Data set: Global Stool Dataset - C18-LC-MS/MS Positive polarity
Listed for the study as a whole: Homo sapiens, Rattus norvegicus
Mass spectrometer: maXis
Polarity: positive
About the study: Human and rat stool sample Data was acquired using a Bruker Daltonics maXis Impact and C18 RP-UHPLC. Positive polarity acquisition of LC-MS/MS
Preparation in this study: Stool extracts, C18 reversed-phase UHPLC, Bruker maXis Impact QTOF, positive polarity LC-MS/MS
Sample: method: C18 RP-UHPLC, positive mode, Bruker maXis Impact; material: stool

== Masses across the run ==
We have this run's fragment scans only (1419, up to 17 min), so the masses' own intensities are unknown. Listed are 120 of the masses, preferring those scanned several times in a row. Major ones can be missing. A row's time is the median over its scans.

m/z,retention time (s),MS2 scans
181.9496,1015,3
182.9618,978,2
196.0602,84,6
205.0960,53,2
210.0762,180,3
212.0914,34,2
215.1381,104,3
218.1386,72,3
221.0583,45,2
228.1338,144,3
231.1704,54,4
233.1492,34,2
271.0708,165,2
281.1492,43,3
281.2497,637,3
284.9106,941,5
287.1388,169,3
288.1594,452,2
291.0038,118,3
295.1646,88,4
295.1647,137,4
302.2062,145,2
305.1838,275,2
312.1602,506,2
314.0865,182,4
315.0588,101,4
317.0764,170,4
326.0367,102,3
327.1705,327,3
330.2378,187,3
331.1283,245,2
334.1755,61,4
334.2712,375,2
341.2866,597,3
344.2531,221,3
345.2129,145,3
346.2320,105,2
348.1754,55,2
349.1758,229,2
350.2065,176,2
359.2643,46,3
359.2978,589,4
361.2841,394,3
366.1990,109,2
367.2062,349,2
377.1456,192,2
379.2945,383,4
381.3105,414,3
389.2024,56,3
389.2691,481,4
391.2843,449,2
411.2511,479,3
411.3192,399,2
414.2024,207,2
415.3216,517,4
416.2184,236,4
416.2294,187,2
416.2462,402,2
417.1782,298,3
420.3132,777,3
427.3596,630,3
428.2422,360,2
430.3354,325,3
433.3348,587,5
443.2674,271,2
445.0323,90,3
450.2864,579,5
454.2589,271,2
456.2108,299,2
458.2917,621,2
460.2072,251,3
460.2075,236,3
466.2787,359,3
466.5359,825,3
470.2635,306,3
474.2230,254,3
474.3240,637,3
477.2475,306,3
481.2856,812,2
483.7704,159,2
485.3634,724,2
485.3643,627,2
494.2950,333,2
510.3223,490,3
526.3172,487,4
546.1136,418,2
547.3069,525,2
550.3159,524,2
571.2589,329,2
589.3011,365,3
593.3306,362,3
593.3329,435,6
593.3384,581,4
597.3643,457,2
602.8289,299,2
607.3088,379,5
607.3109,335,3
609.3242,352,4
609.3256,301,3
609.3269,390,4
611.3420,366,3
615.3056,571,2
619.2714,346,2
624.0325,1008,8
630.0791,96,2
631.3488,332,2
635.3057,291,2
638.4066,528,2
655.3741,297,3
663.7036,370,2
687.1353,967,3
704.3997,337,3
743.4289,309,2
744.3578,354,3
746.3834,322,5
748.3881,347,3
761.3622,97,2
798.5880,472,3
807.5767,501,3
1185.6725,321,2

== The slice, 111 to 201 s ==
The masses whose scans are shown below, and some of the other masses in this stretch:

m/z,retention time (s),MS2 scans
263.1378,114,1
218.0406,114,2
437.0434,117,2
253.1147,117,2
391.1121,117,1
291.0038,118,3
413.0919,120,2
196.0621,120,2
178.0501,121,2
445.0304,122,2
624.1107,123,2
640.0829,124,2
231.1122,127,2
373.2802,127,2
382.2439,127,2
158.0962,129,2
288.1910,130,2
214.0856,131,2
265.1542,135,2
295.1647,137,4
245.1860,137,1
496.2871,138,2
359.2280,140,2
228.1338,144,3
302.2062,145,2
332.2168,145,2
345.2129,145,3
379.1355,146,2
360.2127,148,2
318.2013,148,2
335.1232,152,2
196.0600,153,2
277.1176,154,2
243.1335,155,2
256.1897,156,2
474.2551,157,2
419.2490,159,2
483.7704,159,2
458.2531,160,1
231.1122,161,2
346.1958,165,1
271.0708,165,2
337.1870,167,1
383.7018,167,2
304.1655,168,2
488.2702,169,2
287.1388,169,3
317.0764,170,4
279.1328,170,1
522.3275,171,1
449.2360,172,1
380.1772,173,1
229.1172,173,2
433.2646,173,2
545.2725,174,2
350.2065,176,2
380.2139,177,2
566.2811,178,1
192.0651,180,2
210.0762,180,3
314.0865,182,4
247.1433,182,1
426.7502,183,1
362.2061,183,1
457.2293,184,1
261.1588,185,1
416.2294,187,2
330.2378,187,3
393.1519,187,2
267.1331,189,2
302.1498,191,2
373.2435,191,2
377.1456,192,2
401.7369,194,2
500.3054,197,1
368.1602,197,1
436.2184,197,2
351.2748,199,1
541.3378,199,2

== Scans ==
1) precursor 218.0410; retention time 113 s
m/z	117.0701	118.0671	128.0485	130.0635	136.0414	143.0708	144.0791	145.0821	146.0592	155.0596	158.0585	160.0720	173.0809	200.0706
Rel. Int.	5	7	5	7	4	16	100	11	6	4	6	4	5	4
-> Best ion formula, uncertain: C9H9NNaO4+. This ion alone may not settle the call. Some main peaks are unassigned, so the spectrum may be mixed.

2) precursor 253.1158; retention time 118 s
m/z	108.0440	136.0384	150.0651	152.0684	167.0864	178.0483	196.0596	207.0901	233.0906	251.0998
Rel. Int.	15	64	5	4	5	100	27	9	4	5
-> Ion C12H17N2O4+, likely [M+H]+ of C12H16N2O4; structure open. This scan alone may not settle the call.

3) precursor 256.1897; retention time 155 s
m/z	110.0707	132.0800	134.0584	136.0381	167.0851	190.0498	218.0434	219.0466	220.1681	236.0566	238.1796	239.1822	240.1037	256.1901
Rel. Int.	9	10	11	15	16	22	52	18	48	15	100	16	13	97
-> Losses from the precursor: H2O to 238.1796, 2 H2O to 220.1681. Assigned product ions: 238.1796 C14H24NO2+, 220.1681 C14H22NO+, 134.0584 C8H8NO+. Best ion formula, uncertain: C14H26NO3+.

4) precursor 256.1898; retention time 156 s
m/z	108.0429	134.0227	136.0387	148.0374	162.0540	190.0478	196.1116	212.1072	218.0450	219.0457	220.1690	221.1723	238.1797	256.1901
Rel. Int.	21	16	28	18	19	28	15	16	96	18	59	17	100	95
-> Losses from the precursor: H2O to 238.1797, 2 H2O to 220.1690. Fragment formulas: 238.1797 C14H24NO2+, 220.1690 C14H22NO+, 108.0429 C6H6NO+. Best ion formula, uncertain: C14H26NO3+.

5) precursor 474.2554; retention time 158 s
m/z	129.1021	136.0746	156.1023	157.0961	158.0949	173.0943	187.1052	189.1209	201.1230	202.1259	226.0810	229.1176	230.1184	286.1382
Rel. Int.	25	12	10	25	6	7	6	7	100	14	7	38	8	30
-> Ion C20H36N5O8+, likely [M+H]+ of C20H35N5O8; structure open. This scan alone may not settle the call.

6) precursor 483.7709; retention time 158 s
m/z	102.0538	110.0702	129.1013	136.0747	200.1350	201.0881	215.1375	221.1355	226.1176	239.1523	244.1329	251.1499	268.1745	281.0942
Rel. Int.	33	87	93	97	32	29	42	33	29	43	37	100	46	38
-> By mass alone: 102.0538 C4H8NO2+.

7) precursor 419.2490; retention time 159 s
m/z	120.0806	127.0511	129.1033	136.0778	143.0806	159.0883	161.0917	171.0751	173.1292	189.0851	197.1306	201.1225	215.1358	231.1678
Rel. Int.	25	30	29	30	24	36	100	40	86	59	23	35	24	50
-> Ion C18H35N4O7+, likely [M+H]+ of C18H34N4O7; structure open. This scan alone may not settle the call.
Candidates for C18H34N4O7 [M+H]+, with the chance of each: 0.18 CC(C)CC(NC(=O)C(NC(=O)C(NC(=O)C(N)CO)C(C)O)C(C)C)C(=O)O; 0.03 CCC(C)C(NC(=O)C(NC(=O)C(NC(=O)C(N)CO)C(C)O)C(C)C)C(=O)O (in silico); 0.79 not listed

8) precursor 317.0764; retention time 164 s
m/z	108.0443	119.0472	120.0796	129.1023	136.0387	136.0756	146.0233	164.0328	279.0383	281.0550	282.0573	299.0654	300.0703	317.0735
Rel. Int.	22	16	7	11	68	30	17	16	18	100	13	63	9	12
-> Losses from the precursor: H2O to 299.0654, 2 H2O to 281.0550. Formula candidates: C15H13N2O6+ 0.86. Top candidate: [M+H]+ of C15H12N2O6. Under C15H13N2O6+: assigned product ions: 299.0654 C15H11N2O5+, 281.0550 C15H9N2O4+, 136.0387 C7H6NO2+, 108.0443 C6H6NO+.

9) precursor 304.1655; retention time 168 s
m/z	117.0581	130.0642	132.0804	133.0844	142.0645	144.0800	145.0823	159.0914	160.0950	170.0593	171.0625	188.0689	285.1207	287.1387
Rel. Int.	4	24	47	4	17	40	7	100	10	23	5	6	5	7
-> Fragment formulas: 159.0914 C10H11N2+, 132.0804 C9H10N+. Likely tryptophylvaline, CC(C)C(NC(=O)C(N)Cc1c[nH]c2ccccc12)C(=O)O or a close isomer (C16H21N3O3, [M+H]+). Likely class: Carboxylic acids and derivatives.

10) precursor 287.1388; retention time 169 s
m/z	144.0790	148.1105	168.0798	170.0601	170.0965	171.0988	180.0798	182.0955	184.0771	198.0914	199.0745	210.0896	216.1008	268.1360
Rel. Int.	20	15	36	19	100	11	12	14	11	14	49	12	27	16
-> Elutes with scan 9, and the two masses fit one molecule, C16H21N3O3, as [M+H]+ there and [M+H-NH3]+ here. That would make the ion C16H19N2O3+.

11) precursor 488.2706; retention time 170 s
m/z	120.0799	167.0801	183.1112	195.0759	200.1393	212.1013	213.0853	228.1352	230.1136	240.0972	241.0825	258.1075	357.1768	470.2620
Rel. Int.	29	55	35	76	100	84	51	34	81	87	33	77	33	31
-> Losses from the precursor: H2O to 470.2620. Ion C21H38N5O8+, likely [M+H]+ of C21H37N5O8; structure open. This scan alone may not settle the call.

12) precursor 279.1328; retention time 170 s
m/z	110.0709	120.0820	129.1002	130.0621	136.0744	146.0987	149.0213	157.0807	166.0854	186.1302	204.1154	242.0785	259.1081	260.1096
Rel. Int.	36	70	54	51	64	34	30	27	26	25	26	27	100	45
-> Formula candidates: C14H19N2O4+ 0.38.

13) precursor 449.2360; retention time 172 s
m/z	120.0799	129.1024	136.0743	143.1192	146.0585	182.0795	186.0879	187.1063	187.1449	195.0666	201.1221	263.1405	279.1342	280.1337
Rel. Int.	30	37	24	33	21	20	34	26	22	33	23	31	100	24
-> By mass alone: 143.1192 C7H15N2O+.

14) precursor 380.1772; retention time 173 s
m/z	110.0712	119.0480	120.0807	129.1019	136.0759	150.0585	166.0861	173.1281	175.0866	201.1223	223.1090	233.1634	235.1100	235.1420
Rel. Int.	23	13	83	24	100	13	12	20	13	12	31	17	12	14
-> Not annotated.

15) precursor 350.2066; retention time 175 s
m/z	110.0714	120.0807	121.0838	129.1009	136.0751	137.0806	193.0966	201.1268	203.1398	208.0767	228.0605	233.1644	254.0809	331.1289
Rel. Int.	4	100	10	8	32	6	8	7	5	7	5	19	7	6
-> Assigned product ions: 233.1644 C14H21N2O+, 201.1268 C14H17O+, 193.0966 C10H13N2O2+, 136.0751 C8H10NO+, 129.1009 C6H13N2O+, 120.0807 C8H10N+. Ion C18H28N3O4+, likely [M+H]+ of C18H27N3O4; structure open.
Candidates for C18H27N3O4 [M+H]+, with the chance of each: 0.21 Phe-Ala-Ile, CCC(C)C(NC(=O)C(C)NC(=O)C(N)Cc1ccccc1)C(=O)O; 0.08 Phe-Leu-Ala, CC(C)CC(NC(=O)C(N)Cc1ccccc1)C(=O)NC(C)C(=O)O; 0.07 Phe-Ile-Ala, CCC(C)C(NC(=O)C(N)Cc1ccccc1)C(=O)NC(C)C(=O)O; 0.04 Leu-Phe-Ala, CC(C)CC(N)C(=O)NC(Cc1ccccc1)C(=O)NC(C)C(=O)O; 0.03 Phe-Ala-Leu, CC(C)CC(NC(=O)C(C)NC(=O)C(N)Cc1ccccc1)C(=O)O; 0.57 not listed

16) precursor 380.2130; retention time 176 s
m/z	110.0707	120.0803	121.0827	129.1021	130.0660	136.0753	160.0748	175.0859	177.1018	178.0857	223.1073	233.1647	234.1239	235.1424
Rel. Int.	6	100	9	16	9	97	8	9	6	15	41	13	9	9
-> Peaks explained: 223.1073 C11H15N2O3+, 136.0753 C8H10NO+, 129.1021 C6H13N2O+, 120.0803 C8H10N+. Ion C19H30N3O5+, likely [M+H]+ of C19H29N3O5; structure open.

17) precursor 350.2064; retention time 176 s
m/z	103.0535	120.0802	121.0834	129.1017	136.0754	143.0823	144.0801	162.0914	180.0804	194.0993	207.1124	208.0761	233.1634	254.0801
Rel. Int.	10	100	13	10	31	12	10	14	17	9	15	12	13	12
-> Ion C18H28N3O4+, likely [M+H]+ of C18H27N3O4; structure open. This scan alone may not settle the call.
Candidates for C18H27N3O4 [M+H]+, with the chance of each: 0.11 Phe-Leu-Ala, CC(C)CC(NC(=O)C(N)Cc1ccccc1)C(=O)NC(C)C(=O)O; 0.06 Phe-Ala-Ile, CCC(C)C(NC(=O)C(C)NC(=O)C(N)Cc1ccccc1)C(=O)O; 0.05 Phe-Ile-Ala, CCC(C)C(NC(=O)C(N)Cc1ccccc1)C(=O)NC(C)C(=O)O; 0.78 not listed

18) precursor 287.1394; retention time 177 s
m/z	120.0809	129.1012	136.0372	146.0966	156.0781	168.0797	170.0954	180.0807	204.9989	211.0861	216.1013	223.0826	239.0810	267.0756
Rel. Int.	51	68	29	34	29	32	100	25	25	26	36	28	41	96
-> Comes out with scan 9, and together they fit one molecule, C16H21N3O3, as [M+H]+ there and [M+H-NH3]+ here. So this ion is probably C16H19N2O3+.

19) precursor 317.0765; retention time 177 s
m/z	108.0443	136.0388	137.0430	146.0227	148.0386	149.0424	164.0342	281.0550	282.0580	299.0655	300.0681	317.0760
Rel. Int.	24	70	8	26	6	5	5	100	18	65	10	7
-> Losses from the precursor: H2O to 299.0655, 2 H2O to 281.0550. Formula candidates: C13H14N2NaO6+ 0.11.

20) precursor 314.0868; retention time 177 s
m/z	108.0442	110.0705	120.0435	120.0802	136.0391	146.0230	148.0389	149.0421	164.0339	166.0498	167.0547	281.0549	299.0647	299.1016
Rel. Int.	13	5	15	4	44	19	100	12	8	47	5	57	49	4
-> Formula candidates: C13H16NO8+ 0.90. Top candidate: [M+H]+ of C13H15NO8. Under C13H16NO8+: assigned ions: 166.0498 C8H8NO3+, 148.0389 C8H6NO2+, 136.0391 C7H6NO2+, 120.0435 C7H6NO+.

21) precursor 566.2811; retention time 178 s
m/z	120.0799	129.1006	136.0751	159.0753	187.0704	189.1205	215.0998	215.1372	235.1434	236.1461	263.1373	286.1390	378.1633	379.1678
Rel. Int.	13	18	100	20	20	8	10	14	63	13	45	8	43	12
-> Unassigned.

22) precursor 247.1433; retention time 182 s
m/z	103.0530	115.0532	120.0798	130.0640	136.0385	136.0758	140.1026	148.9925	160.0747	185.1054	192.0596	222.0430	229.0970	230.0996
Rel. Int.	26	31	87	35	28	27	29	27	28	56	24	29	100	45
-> No confident match or formula.

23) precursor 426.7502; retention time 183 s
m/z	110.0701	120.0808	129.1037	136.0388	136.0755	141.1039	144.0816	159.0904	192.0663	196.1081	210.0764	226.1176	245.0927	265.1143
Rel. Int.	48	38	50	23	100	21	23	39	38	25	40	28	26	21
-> By mass alone: 129.1037 C6H13N2O+.

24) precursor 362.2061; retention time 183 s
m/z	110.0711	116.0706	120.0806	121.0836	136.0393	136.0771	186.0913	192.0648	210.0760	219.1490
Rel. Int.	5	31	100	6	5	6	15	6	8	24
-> By mass alone: 116.0706 C5H10NO2+. Formula candidates: C19H28N3O4+ 0.12.

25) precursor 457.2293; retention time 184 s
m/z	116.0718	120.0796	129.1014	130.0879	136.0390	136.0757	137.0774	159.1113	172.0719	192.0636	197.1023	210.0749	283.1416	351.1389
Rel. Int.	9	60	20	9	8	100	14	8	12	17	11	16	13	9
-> Best ion formula, uncertain: C25H33N2O6+. This ion alone may not settle the call.

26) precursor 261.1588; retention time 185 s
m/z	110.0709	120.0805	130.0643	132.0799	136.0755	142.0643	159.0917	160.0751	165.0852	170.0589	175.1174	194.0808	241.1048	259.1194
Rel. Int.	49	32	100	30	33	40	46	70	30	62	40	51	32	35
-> Peaks explained: 160.0751 C10H10NO+, 159.0917 C10H11N2+, 142.0643 C10H8N+, 130.0643 C9H8N+. Best ion formula, uncertain: C15H21N2O2+. Some main peaks are unassigned, so the spectrum may be mixed.

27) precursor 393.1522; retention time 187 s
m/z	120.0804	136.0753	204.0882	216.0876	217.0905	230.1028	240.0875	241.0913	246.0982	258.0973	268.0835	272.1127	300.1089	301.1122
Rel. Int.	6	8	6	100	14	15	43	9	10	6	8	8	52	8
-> Peaks explained: 300.1089 C14H14N5O3+, 136.0753 C8H10NO+, 120.0804 C8H10N+. [M+H]+ of C16H20N6O6; best candidate, uncertain: COC(=O)NC(C(=O)OC)C(O)Cc1c(C)nc2n(C)c3nc[nH]c3c(=O)n12.
Candidates for C16H20N6O6 [M+H]+, with the chance of each: 0.65 COC(=O)NC(C(=O)OC)C(O)Cc1c(C)nc2n(C)c3nc[nH]c3c(=O)n12; 0.03 COC(=O)NC(CC(O)c1c(C)nc2n(C)c3nc[nH]c3c(=O)n12)C(=O)OC (in silico); 0.32 not listed

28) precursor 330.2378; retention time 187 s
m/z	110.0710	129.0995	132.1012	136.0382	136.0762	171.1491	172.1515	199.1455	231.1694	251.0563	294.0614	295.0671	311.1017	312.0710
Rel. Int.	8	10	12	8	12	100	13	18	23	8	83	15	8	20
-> Ion C16H32N3O4+, likely [M+H]+ of C16H31N3O4; structure open. This scan alone may not settle the call.
Candidates for C16H31N3O4 [M+H]+, with the chance of each: 0.32 Val-Val-Ile, CCC(C)C(NC(=O)C(NC(=O)C(N)C(C)C)C(C)C)C(=O)O; 0.68 not listed

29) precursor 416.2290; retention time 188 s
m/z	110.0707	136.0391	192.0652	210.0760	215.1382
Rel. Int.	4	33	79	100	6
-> No confident match or formula.

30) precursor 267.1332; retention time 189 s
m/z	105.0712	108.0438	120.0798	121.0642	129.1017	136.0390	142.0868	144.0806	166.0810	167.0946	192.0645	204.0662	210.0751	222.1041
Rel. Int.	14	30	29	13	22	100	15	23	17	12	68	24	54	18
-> Formula candidates: C13H19N2O4+ 0.39.

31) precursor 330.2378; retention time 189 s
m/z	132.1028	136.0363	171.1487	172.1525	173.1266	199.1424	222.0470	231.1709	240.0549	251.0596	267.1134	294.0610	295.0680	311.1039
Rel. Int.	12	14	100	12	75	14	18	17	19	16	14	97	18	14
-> Ion C16H32N3O4+, likely [M+H]+ of C16H31N3O4; structure open. This scan alone may not settle the call.
Candidates for C16H31N3O4 [M+H]+, with the chance of each: 0.32 Val-Val-Ile, CCC(C)C(NC(=O)C(NC(=O)C(N)C(C)C)C(C)C)C(=O)O; 0.68 not listed

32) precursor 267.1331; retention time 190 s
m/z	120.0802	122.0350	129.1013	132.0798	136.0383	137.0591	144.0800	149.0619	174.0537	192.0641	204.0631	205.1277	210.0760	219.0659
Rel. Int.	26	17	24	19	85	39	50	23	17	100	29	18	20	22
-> Formula candidates: C13H19N2O4+ 0.32.

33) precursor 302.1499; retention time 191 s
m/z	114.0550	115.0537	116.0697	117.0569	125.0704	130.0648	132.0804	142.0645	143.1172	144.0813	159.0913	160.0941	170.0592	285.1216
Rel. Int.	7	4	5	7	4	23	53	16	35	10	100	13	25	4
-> Peaks explained: 170.0592 C11H8NO+, 159.0913 C10H11N2+, 143.1172 C7H15N2O+, 142.0645 C10H8N+, 132.0804 C9H10N+, 130.0648 C9H8N+. Likely trp-pro, NC(Cc1c[nH]c2ccccc12)C(=O)N1CCCC1C(=O)O or a close isomer (C16H19N3O3, [M+H]+).

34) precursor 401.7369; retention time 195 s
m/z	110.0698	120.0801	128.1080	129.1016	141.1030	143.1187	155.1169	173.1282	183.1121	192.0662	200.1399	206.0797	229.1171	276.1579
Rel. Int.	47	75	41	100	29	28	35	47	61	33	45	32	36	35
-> Not annotated.

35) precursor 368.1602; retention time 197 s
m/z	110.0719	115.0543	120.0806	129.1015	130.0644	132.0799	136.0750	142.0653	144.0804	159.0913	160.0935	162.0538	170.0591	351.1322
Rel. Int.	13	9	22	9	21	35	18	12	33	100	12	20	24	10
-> Losses from the precursor: NH3 to 351.1322. Peaks explained: 170.0591 C11H8NO+, 159.0913 C10H11N2+, 144.0804 C10H10N+, 132.0799 C9H10N+. Tentatively Tryptophyltyrosine, NC(Cc1c[nH]c2ccccc12)C(=O)NC(Cc1ccc(O)cc1)C(=O)O or a related isomer (C20H21N3O4, [M+H]+).

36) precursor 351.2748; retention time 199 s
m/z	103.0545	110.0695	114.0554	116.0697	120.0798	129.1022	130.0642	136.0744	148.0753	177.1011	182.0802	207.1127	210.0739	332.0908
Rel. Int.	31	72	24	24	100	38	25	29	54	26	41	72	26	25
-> By mass alone: 116.0697 C5H10NO2+, 114.0554 C5H8NO2+. Formula candidates: C19H35N4O2+ 0.16.

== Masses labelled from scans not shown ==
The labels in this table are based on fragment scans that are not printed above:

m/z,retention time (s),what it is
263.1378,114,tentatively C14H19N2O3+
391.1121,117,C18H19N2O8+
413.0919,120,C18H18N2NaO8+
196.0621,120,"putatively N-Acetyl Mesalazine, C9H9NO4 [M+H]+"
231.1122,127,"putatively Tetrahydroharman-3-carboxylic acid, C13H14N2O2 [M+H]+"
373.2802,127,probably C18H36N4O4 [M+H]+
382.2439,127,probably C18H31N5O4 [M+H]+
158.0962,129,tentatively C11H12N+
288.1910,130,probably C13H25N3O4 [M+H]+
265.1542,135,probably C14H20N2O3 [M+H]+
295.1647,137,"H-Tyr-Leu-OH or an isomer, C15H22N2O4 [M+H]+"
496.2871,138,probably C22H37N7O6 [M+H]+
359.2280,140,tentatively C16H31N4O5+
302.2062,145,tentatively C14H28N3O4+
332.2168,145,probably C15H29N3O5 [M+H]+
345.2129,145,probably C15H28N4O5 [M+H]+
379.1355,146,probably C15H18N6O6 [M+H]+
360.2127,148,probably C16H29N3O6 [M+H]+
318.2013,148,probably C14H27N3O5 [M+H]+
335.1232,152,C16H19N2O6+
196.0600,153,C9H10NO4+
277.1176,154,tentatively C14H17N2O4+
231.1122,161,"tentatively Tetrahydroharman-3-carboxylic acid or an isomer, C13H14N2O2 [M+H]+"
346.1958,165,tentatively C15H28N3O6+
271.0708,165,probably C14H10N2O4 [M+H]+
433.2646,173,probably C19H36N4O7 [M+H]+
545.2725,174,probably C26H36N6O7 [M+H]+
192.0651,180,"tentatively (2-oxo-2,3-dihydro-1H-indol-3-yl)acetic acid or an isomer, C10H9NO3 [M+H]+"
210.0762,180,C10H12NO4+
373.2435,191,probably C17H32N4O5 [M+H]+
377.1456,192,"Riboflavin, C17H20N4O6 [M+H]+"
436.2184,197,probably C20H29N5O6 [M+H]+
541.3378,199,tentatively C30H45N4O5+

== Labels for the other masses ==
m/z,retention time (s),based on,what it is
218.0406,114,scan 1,tentatively C9H9NNaO4+ (the spectrum may be mixed)
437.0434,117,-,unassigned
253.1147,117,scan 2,probably C12H16N2O4 [M+H]+
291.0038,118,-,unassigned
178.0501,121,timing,probably [M+H-H2O]+ of the molecule that gives 196.0621 (putatively N-Acetyl Mesalazine)
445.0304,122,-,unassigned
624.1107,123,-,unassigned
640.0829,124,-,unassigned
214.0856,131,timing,probably [M+H-NH3]+ of the molecule that gives 231.1122 (putatively Tetrahydroharman-3-carboxylic acid)
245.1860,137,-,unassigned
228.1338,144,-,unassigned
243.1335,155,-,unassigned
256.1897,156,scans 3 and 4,tentatively C14H26NO3+
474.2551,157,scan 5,probably C20H35N5O8 [M+H]+
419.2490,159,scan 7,probably C18H34N4O7 [M+H]+
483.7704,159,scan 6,unassigned
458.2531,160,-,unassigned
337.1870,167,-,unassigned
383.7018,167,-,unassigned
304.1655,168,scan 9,"likely tryptophylvaline or an isomer, C16H21N3O3 [M+H]+"
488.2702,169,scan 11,probably C21H37N5O8 [M+H]+
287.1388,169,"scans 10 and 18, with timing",probably [M+H-NH3]+ of the molecule that gives 304.1655 (likely tryptophylvaline or an isomer)
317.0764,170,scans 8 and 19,unassigned
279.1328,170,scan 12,unassigned
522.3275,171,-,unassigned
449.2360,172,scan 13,unassigned
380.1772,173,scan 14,unassigned
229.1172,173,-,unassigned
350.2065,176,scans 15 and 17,probably C18H27N3O4 [M+H]+
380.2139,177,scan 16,probably C19H29N3O5 [M+H]+
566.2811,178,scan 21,unassigned
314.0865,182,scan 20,unassigned
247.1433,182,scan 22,unassigned
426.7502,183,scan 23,unassigned
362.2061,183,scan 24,unassigned
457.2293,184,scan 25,tentatively C25H33N2O6+
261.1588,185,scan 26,tentatively C15H21N2O2+ (the spectrum may be mixed)
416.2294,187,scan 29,unassigned
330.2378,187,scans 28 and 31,probably C16H31N3O4 [M+H]+
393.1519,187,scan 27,"tentatively COC(=O)NC(C(=O)OC)C(O)Cc1c(C)nc2n(C)c3nc[nH]c3c(=O)n12, C16H20N6O6 [M+H]+"
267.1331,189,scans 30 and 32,unassigned
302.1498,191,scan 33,"likely trp-pro or an isomer, C16H19N3O3 [M+H]+"
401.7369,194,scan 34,unassigned
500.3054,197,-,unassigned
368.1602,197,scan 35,"tentatively Tryptophyltyrosine or an isomer, C20H21N3O4 [M+H]+"
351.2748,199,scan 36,unassigned

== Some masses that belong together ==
- At 120 s, 2 masses probably come from one molecule, putatively N-Acetyl Mesalazine (C9H9NO4): 196.0621 [M+H]+ and 178.0501 [M+H-H2O]+.
- At 127 s, 2 masses probably come from one molecule, putatively Tetrahydroharman-3-carboxylic acid (C13H14N2O2): 231.1122 [M+H]+ and 214.0856 [M+H-NH3]+.
- At 168 s, 2 masses probably come from one molecule, likely tryptophylvaline or an isomer (C16H21N3O3): 304.1655 [M+H]+ and 287.1388 [M+H-NH3]+.